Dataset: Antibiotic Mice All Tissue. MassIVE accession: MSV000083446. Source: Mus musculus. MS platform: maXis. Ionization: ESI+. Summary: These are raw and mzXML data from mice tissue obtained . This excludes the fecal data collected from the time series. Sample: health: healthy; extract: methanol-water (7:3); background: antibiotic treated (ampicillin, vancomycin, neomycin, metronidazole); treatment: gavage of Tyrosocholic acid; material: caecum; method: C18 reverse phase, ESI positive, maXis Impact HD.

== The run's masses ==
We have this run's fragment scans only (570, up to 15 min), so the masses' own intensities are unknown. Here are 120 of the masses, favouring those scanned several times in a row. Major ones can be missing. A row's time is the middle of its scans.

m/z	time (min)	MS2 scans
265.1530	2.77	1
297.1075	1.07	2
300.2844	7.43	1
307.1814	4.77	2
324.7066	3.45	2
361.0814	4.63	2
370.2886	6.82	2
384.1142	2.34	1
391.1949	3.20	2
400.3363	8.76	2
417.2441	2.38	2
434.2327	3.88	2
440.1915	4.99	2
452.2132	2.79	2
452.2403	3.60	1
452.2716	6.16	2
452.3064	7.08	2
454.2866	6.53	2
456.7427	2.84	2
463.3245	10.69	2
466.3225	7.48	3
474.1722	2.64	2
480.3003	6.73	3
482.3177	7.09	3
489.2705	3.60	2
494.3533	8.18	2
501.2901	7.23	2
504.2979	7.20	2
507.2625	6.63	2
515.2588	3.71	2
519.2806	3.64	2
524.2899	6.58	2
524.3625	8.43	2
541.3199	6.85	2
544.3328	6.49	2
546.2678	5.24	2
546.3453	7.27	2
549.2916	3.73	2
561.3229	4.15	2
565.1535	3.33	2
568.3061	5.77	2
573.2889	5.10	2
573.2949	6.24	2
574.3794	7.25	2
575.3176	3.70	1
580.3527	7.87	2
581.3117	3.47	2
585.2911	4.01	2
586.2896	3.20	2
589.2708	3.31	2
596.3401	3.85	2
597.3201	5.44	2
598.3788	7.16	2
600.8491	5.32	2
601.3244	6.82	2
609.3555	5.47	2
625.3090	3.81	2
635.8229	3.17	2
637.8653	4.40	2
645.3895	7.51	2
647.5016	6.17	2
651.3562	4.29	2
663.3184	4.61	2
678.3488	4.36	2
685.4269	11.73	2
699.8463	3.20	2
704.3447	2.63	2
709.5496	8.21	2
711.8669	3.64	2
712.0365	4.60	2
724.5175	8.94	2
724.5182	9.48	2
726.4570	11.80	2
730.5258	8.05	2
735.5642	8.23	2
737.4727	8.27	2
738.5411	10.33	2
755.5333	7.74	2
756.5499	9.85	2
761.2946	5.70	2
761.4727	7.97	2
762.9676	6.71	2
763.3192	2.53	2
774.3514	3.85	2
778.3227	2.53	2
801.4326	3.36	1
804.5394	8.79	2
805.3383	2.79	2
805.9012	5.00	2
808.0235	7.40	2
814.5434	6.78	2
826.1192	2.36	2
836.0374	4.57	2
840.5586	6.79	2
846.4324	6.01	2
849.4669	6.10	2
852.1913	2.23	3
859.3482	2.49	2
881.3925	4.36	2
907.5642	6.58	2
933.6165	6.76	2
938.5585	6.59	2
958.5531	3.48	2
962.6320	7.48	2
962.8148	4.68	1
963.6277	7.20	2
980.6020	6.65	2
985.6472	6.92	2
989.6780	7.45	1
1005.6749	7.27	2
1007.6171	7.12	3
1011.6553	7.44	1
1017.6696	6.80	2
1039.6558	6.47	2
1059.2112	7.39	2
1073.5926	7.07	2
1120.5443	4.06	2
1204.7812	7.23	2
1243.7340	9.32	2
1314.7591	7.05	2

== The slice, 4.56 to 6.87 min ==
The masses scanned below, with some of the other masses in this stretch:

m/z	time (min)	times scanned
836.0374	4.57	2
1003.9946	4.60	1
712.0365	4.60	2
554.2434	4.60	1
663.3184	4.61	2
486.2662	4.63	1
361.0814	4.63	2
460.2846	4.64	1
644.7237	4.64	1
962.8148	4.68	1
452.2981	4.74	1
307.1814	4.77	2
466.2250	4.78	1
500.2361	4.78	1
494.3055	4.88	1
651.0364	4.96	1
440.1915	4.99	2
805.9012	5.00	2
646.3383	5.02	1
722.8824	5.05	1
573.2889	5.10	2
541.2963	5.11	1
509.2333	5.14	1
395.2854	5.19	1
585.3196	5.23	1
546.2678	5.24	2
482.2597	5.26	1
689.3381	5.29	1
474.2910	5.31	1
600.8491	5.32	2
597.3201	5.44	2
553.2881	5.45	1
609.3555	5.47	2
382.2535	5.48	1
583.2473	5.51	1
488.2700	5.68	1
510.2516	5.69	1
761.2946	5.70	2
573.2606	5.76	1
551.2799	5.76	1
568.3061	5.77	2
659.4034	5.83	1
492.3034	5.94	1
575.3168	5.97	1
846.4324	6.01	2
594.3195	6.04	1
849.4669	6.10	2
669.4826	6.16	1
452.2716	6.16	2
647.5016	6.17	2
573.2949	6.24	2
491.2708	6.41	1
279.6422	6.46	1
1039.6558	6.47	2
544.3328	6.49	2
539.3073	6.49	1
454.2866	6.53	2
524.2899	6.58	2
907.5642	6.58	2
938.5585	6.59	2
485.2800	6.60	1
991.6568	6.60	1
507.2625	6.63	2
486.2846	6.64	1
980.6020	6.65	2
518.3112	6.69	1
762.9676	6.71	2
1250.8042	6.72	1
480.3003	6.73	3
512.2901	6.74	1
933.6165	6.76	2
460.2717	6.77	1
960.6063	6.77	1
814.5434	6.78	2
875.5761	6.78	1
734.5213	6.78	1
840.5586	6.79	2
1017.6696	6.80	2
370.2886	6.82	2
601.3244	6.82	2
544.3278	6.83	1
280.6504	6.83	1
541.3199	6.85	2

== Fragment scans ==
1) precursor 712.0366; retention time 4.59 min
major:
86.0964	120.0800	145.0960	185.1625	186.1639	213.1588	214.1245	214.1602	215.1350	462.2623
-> By mass alone: 145.0960 C6H13N2O2+, 86.0964 C5H12N+. Formula: undetermined. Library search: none.

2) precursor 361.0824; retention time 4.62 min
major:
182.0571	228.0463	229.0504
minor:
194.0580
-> Likely formula C17H16N2O5S ([M+H]+, ion C17H17N2O5S+).
Peak formulas, by exact mass: 228.0463 = C13H10NOS+; 182.0571 = C9H10O4+•

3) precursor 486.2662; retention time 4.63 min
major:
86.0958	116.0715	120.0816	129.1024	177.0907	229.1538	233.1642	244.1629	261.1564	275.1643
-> By mass alone: 120.0816 C8H10N+, 116.0715 C5H10NO2+, 86.0958 C5H12N+. Commonly read as 120.0816 (phenylalanine immonium), 86.0958 (leucine or isoleucine immonium), though other structures fit. Formula: undetermined. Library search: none.

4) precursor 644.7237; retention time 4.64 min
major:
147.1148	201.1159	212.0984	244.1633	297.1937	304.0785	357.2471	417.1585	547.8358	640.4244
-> Formula: undetermined. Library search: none.

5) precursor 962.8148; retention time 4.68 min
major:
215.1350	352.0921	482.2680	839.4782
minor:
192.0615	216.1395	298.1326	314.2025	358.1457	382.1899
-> Best ion formula, uncertain: C62H108NO6+. Much of the strong signal is not assigned to this ion.

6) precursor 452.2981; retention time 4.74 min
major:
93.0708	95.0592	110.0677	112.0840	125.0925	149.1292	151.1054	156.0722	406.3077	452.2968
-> By mass alone: 93.0708 C7H9+. Formula: undetermined. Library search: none.

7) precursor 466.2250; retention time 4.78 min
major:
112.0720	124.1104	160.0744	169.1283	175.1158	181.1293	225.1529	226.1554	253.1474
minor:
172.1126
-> By mass alone: 172.1126 C12H14N+. Formula: undetermined. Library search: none.

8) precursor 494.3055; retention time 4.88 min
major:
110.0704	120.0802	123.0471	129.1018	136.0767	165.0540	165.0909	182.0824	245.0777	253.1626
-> By mass alone: 120.0802 C8H10N+. Commonly read as 120.0802 (phenylalanine immonium), though other structures fit. Formula: undetermined. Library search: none.

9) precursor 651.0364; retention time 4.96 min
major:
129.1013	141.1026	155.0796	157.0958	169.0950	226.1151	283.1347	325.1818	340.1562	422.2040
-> By mass alone: 141.1026 C7H13N2O+. Formula: undetermined. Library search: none.

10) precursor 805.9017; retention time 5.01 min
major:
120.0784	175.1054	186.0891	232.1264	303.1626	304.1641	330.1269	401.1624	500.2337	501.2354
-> Formula: undetermined. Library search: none.

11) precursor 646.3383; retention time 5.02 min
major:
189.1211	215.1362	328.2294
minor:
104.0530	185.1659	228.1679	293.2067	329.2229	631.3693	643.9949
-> Best ion formula, uncertain: C27H48N7O11+. This spectrum alone may not be enough to confirm it.
Peak formulas, by exact mass: 329.2229 = C20H29N2O2+; 328.2294 = C10H30N7O5+; 185.1659 = C10H21N2O+

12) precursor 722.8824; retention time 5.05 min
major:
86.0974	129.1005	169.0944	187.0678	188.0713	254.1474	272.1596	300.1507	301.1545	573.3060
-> By mass alone: 86.0974 C5H12N+. Commonly read as 86.0974 (leucine or isoleucine immonium), though other structures fit. Formula: undetermined. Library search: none.

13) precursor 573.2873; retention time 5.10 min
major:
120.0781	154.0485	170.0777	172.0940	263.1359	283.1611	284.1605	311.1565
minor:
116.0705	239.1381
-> By mass alone: 116.0705 C5H10NO2+. Formula: undetermined. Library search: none.

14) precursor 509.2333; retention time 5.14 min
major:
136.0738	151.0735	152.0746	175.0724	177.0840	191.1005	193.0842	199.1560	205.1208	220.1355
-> Formula: undetermined. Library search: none.

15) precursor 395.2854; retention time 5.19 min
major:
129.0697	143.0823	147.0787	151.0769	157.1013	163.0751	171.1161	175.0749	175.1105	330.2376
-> By mass alone: 157.1013 C12H13+, 129.0697 C10H9+. Formula: undetermined. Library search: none.

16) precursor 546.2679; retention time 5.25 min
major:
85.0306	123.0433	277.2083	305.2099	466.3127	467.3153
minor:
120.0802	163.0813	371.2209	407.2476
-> Best ion formula, uncertain: C26H44NO9S+. A better scan would help confirm this.
Ranked candidates for C26H43NO9S [M+H]+: C[N+](C)(C)CC(CC(=O)[O-])OC(=O)CCCCCCCCCCCCc1cc(O)cc(OS(=O)(=O)O)c1 (in silico): 0.14; other: 0.86
Peak formulas, by exact mass: 466.3127 = C26H44NO6+ loss of SO3; 371.2209 = C23H31O4+; 305.2099 = C19H29O3+; 123.0433 = C7H7O2+; 120.0802 = C8H10N+

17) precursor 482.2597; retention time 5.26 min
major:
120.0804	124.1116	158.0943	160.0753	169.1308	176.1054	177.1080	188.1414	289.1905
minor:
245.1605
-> By mass alone: 124.1116 C8H14N+, 120.0804 C8H10N+. Formula: undetermined. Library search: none.

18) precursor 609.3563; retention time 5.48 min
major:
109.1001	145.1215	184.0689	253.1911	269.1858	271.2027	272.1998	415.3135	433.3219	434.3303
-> Neutral losses: C6H8O6 to 433.3219. Formula: undetermined. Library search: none.

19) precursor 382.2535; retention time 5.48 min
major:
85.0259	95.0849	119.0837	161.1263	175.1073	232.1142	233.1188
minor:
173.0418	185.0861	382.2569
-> By mass alone: 95.0849 C7H11+. Formula: undetermined. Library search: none.

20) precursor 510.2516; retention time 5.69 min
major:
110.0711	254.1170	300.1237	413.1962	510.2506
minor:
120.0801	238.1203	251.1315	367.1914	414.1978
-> By mass alone: 120.0801 C8H10N+. Commonly read as 120.0801 (phenylalanine immonium), though other structures fit. Formula: undetermined. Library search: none.

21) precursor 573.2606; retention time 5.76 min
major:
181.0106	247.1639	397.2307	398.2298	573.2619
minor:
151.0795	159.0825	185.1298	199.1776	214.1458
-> Neutral losses: C6H8O6 to 397.2307. Ranked ion formulas (unconfirmed): C30H41N2O7S+ 0.15. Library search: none.

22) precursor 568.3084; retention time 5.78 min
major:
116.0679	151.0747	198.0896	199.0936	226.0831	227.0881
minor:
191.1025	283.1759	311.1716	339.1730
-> Best ion formula, uncertain: C29H46NO10+. A better scan would help confirm this.
Peak formulas, by exact mass: 283.1759 = C12H27O7+; 226.0831 = C11H14O5+•; 198.0896 = C13H12NO+; 151.0747 = C9H11O2+

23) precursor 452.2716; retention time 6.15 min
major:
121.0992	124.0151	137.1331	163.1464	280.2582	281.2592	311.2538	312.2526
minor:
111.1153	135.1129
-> Neutral losses: C2H8NO4P to 311.2538. By mass alone: 137.1331 C10H17+. Formula: undetermined. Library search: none.

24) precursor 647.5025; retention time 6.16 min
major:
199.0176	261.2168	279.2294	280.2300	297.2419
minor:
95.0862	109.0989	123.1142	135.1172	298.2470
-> Best ion formula, uncertain: C36H71O9+.
Peak formulas, by exact mass: 297.2419 = C18H33O3+; 279.2294 = C18H31O2+; 135.1172 = C10H15+; 95.0862 = C7H11+

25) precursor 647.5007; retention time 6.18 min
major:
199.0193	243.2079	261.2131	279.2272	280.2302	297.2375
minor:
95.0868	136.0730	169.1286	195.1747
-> Formula: undetermined. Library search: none.

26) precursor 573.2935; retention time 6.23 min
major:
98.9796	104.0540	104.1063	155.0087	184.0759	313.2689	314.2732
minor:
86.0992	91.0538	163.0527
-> By mass alone: 104.1063 C5H14NO+, 91.0538 C7H7+. Commonly read as 104.1063 (choline), though other structures fit. Formula: undetermined. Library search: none.

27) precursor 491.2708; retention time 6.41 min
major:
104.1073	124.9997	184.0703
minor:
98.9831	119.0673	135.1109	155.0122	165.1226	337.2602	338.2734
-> By mass alone: 165.1226 C6H17N2O3+, 104.1073 C5H14NO+. Commonly read as 104.1073 (choline), though other structures fit. Formula: undetermined. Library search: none.

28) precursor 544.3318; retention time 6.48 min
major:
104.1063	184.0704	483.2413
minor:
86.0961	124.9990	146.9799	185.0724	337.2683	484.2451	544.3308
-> By mass alone: 104.1063 C5H14NO+, 86.0961 C5H12N+. Commonly read as 104.1063 (choline), though other structures fit. Formula: undetermined. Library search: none.

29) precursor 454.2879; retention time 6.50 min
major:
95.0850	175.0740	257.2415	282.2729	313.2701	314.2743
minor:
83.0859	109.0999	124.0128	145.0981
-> Neutral losses: C2H8NO4P to 313.2701. By mass alone: 95.0850 C7H11+, 83.0859 C6H11+. Formula: undetermined. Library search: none.

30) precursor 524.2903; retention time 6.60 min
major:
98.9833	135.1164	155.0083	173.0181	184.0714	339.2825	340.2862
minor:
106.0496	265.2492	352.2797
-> By mass alone: 135.1164 C10H15+, 106.0496 C3H8NO3+. Formula: undetermined. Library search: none.

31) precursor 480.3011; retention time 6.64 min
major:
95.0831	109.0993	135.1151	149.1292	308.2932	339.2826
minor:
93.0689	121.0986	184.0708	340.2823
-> Neutral losses: C2H8NO4P to 339.2826. Formula: undetermined. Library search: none.

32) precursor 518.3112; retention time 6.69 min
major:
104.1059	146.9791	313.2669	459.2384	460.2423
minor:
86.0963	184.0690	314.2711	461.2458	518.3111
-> Neutral losses: C3H9N to 459.2384. By mass alone: 104.1059 C5H14NO+, 86.0963 C5H12N+. Commonly read as 104.1059 (choline), though other structures fit. Formula: undetermined. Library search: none.

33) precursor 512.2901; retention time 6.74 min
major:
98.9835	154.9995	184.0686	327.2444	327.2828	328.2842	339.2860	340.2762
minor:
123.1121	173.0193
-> Formula: undetermined. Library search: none.

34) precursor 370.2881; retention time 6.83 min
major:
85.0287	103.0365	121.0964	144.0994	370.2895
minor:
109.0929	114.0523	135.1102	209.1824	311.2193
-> By mass alone: 121.0964 C4H13N2O2+, 85.0287 C4H5O2+. Formula: undetermined. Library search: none.

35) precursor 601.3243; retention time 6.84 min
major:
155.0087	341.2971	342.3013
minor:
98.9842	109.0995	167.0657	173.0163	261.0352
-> Best ion formula, uncertain: C32H51NaO7P+. Another ion of the same compound would help confirm this.

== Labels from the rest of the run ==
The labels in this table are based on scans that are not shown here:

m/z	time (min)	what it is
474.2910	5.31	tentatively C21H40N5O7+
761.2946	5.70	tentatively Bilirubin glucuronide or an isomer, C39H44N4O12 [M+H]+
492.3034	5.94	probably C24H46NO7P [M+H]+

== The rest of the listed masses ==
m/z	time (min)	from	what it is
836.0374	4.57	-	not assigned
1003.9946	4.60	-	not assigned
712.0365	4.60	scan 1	not assigned
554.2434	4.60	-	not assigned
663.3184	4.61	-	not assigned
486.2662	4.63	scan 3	not assigned
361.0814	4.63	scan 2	probably C17H16N2O5S [M+H]+
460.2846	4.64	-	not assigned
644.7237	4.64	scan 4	not assigned
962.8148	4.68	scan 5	tentatively C62H108NO6+ (the spectrum may be mixed)
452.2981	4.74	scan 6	not assigned
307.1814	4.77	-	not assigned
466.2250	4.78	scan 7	not assigned
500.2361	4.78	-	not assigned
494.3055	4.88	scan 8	not assigned
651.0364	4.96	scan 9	not assigned
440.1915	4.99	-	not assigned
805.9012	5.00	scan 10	not assigned
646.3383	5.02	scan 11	tentatively C27H48N7O11+
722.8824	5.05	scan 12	not assigned
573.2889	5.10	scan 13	not assigned
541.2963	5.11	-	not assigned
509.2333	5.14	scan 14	not assigned
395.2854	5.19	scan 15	not assigned
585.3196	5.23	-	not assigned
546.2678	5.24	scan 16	tentatively C26H44NO9S+
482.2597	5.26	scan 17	not assigned
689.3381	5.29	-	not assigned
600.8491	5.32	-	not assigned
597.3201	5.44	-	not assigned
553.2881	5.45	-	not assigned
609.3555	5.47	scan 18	not assigned
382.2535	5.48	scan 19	not assigned
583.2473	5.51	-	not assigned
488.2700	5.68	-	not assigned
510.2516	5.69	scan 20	not assigned
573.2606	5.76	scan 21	not assigned
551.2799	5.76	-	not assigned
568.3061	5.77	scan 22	tentatively C29H46NO10+
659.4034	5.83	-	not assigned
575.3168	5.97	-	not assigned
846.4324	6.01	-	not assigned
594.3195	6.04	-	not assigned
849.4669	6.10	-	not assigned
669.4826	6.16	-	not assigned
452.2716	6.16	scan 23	not assigned
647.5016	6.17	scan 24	tentatively C36H71O9+
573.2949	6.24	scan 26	not assigned
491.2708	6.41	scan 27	not assigned
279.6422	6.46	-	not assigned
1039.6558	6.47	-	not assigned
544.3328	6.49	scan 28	not assigned
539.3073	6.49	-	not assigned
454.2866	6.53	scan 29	not assigned
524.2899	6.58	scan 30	not assigned
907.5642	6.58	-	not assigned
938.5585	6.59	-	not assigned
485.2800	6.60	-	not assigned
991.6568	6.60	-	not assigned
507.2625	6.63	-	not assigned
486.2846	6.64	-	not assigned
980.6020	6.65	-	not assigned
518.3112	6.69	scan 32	not assigned
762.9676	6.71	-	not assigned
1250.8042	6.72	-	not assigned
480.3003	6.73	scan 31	not assigned
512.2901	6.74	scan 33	not assigned
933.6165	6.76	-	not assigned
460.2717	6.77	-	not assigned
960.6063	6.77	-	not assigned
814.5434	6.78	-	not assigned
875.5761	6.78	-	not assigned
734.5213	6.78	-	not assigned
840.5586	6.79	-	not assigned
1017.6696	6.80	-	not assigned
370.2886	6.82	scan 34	not assigned
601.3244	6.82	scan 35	tentatively C32H51NaO7P+
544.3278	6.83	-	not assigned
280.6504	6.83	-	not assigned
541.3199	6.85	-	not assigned